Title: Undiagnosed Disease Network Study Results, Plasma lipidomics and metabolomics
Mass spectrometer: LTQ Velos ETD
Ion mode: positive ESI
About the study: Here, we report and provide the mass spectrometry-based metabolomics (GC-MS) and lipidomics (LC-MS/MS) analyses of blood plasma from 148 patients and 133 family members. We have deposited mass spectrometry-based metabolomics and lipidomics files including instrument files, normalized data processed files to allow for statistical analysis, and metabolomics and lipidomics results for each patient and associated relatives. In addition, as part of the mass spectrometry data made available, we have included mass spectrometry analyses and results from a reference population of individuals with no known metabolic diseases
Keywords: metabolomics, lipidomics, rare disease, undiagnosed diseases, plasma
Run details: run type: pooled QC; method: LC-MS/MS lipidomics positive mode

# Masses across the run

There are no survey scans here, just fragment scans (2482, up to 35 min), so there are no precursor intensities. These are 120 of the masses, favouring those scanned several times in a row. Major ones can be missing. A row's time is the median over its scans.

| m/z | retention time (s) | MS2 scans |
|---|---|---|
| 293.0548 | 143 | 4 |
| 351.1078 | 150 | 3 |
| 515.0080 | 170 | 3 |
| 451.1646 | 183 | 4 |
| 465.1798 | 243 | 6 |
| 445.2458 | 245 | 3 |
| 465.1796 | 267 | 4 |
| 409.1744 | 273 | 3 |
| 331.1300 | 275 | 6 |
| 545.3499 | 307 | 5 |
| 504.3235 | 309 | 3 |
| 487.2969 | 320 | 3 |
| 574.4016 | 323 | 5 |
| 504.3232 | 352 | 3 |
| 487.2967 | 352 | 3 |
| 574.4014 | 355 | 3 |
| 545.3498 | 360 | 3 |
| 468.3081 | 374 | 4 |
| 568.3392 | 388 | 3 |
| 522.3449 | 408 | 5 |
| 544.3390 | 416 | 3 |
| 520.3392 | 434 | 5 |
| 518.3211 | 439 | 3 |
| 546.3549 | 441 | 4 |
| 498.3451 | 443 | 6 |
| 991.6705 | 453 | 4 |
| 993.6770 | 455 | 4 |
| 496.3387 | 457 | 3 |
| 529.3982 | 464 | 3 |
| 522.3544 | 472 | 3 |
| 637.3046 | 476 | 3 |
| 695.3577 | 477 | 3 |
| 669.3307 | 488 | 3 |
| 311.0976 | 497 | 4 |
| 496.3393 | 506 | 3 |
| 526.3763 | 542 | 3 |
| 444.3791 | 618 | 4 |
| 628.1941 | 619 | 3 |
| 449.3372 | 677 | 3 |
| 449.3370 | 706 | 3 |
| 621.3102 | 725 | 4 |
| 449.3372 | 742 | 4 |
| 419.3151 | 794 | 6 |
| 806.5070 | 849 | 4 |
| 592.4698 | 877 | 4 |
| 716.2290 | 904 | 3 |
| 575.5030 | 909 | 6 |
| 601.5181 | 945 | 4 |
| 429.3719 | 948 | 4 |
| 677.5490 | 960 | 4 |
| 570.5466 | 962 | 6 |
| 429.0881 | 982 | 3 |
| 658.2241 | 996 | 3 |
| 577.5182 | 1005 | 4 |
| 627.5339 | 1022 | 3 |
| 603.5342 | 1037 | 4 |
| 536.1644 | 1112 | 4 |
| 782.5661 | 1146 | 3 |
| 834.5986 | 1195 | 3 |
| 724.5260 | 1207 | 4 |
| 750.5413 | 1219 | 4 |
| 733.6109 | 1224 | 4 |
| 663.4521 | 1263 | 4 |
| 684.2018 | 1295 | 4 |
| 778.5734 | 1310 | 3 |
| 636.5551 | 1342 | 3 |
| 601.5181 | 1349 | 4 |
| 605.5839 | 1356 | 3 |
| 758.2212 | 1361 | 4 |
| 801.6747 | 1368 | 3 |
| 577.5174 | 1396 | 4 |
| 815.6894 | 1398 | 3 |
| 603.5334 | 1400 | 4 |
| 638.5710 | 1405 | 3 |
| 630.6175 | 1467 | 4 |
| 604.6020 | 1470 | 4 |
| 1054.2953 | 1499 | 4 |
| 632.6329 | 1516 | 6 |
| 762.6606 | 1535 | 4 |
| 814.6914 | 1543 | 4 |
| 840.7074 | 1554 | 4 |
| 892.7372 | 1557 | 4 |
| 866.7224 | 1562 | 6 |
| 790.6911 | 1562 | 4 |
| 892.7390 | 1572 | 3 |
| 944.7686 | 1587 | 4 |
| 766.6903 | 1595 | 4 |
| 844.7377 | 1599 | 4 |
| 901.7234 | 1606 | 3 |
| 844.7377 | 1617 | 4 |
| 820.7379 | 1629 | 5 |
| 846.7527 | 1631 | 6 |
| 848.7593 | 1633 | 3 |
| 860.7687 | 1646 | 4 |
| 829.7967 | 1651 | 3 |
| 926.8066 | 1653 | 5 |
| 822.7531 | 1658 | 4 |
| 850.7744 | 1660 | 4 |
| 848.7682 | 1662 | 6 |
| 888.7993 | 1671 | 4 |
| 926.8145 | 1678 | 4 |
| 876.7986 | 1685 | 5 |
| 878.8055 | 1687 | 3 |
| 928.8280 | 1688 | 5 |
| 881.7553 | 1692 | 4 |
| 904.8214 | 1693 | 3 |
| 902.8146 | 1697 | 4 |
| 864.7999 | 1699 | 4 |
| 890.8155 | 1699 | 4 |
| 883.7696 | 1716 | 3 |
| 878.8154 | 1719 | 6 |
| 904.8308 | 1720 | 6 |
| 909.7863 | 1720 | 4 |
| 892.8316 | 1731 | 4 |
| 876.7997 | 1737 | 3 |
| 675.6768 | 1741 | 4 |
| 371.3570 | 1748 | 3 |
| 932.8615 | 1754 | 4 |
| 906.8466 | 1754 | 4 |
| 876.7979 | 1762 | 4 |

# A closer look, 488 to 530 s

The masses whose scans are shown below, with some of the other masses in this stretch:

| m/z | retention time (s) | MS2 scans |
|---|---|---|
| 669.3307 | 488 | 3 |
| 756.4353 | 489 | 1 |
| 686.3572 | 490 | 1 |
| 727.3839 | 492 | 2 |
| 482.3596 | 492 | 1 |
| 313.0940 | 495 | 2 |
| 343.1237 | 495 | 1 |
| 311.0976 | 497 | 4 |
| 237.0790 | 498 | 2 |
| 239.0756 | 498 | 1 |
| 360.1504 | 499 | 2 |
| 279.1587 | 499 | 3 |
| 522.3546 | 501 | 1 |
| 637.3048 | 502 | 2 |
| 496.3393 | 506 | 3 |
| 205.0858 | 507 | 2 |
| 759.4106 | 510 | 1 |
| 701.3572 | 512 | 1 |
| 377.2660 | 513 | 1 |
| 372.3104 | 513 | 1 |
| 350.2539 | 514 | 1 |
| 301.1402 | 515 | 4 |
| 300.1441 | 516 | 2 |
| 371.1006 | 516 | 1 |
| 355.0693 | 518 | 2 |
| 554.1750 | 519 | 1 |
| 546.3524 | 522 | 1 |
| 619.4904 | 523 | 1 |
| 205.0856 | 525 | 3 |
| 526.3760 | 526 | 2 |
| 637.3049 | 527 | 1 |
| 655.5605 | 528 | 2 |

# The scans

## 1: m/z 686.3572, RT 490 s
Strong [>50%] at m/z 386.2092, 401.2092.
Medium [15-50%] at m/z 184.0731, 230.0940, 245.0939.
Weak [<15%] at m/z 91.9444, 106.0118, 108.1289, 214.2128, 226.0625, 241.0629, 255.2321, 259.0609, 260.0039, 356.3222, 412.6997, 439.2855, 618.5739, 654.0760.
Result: Tentative formulas, best first: C34H58NO9P2+ 0.15. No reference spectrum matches.

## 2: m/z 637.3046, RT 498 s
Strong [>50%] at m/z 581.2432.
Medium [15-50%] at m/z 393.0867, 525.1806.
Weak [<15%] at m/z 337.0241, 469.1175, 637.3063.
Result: Mass differences fit C4H8 to 581.2432. Tentative formulas, best first: C29H49O15+ 0.74. The first would be C29H48O15 as [M+H]+. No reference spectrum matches.

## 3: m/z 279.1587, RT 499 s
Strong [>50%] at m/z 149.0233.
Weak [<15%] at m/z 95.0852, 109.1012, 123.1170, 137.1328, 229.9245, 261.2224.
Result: Tentatively Dibutyl phthalate, CCCCOC(=O)c1ccccc1C(=O)OCCCC or a related isomer (C16H22O4, [M+H]+).

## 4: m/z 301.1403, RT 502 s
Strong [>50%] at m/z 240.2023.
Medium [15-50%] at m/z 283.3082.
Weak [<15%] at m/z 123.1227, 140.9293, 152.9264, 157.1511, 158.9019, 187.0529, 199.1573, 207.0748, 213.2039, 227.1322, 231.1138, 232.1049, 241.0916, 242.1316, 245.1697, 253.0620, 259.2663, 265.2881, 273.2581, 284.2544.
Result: The ion is C16H22NaO4+. This ion alone may not settle the call. Some main peaks are unassigned, so the spectrum may be mixed.

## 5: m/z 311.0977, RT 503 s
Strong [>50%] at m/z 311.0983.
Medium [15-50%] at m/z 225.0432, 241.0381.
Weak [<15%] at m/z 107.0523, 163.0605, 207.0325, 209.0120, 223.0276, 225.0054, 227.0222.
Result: Likely siloxane background ion.

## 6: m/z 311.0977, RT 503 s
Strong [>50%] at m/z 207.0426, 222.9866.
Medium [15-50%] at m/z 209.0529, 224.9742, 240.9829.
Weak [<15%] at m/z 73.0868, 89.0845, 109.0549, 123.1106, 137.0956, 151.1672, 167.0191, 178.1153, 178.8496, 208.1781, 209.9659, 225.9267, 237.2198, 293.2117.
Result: Likely siloxane background ion. A better scan would help confirm this.

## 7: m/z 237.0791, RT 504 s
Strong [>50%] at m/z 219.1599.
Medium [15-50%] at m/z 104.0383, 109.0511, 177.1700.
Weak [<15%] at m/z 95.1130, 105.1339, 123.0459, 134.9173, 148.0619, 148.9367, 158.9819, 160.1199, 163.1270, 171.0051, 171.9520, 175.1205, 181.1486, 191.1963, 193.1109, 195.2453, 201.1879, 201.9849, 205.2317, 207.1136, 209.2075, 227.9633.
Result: Small ions: 109.0511 C4H5N4+. No formula scored well. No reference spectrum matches.

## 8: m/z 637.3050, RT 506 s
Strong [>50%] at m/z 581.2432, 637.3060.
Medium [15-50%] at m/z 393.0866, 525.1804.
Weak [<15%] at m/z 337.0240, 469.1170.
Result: Mass differences fit C4H8 to 581.2432. Tentative formulas, best first: C29H49O15+ 0.86. The first would be C29H48O15 as [M+H]+. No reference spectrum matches.

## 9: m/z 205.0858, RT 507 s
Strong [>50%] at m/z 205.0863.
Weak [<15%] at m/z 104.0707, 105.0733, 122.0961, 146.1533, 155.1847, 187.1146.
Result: Tentative composition C12H13O3+. A better scan would help confirm this.

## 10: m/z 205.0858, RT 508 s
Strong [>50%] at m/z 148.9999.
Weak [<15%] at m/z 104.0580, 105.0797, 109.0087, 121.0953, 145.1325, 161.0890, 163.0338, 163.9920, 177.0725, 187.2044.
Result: Tentative composition C12H13O3+. A better scan would help confirm this. Some main peaks are unassigned, so the spectrum may be mixed.

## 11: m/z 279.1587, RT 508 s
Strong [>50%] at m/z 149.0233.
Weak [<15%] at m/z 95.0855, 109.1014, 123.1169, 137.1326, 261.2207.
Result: Tentatively Dibutyl phthalate, CCCCOC(=O)c1ccccc1C(=O)OCCCC or a related isomer (C16H22O4, [M+H]+).

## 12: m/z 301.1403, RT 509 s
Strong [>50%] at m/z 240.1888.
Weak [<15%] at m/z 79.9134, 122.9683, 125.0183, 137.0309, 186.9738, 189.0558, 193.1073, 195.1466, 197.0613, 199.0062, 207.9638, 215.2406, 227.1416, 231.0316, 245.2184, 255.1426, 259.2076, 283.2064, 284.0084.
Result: Tentative composition C16H22NaO4+. A better scan would help confirm this. Some main peaks are unassigned, so the spectrum may be mixed.

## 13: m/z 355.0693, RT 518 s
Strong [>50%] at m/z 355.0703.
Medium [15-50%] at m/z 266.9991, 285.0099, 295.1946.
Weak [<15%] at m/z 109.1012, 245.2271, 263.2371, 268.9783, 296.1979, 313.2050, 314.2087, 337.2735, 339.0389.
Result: Likely siloxane background ion.

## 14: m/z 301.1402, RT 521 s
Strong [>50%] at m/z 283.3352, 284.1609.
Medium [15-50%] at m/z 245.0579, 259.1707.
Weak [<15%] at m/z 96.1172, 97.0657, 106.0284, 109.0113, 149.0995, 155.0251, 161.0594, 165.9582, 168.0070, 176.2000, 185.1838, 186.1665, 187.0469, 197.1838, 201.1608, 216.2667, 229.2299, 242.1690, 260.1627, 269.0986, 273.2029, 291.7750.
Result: Tentative composition C16H22NaO4+. A better scan would help confirm this.

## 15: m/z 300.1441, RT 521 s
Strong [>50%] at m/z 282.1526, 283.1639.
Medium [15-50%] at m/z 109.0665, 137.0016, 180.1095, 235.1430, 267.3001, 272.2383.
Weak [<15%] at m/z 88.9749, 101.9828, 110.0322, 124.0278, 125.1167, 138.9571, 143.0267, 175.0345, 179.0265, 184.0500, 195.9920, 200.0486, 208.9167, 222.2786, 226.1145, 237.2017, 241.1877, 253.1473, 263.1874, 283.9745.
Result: Tentative composition C15H18N5O2+. A better scan would help confirm this. Some main peaks are unassigned, so the spectrum may be mixed.

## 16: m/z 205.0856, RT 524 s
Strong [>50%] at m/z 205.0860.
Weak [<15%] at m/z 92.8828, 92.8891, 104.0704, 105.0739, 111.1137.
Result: Tentative composition C12H13O3+. A better scan would help confirm this.

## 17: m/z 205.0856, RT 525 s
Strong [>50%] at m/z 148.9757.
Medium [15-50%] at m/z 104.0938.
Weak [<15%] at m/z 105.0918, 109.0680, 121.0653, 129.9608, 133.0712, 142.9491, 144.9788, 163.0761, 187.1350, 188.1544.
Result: Mass differences fit C2H2O to 163.0761. Tentative composition C12H13O3+. A better scan would help confirm this. Some main peaks are unassigned, so the spectrum may be mixed.

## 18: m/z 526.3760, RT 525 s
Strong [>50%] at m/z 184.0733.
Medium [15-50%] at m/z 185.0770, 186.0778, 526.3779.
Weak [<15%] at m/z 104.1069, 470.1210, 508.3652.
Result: Tentative composition C26H55NO7P+. The selected precursor is its M+2 isotope peak.

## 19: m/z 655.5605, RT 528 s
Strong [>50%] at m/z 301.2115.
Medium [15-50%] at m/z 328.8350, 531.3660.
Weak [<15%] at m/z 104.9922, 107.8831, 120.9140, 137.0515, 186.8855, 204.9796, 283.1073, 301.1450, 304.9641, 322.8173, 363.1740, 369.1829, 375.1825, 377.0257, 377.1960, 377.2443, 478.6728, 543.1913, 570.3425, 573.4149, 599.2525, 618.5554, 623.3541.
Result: Tentative composition C38H75N2O6+. A better scan would help confirm this.

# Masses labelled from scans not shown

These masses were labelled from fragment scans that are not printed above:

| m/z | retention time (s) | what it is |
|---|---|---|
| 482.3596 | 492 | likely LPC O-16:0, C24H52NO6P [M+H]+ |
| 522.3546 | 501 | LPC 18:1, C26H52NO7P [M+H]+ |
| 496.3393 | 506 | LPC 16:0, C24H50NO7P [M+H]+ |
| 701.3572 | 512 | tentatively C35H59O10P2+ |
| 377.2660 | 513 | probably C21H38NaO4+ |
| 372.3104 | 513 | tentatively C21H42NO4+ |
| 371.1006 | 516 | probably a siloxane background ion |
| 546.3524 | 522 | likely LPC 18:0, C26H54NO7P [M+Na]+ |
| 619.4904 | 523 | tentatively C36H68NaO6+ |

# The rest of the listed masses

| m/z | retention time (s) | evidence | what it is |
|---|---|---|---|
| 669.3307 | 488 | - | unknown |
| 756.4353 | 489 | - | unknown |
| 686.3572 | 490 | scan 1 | unknown |
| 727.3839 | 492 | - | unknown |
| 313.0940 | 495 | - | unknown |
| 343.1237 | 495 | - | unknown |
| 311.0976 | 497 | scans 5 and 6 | probably a siloxane background ion |
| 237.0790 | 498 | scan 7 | unknown |
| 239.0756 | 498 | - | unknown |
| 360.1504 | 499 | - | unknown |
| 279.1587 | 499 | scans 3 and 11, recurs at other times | tentatively Dibutyl phthalate or an isomer, C16H22O4 [M+H]+, usually a lab contaminant (perhaps background, or a peak's tail) |
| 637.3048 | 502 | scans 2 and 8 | unknown |
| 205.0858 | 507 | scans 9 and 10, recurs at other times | tentatively C12H13O3+ (perhaps background, or a peak's tail) |
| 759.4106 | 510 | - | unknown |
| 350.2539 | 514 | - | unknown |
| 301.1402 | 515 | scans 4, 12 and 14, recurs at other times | probably C16H22NaO4+ (the spectrum may be mixed) (perhaps background, or a peak's tail) |
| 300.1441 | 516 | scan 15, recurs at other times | tentatively C15H18N5O2+ (the spectrum may be mixed) (perhaps background, or a peak's tail) |
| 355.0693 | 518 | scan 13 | probably a siloxane background ion |
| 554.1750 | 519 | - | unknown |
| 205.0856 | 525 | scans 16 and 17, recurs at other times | tentatively C12H13O3+ (perhaps background, or a peak's tail) |
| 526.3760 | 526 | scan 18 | perhaps an isotope peak of C26H55NO7P+ |
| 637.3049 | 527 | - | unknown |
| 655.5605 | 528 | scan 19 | tentatively C38H75N2O6+ |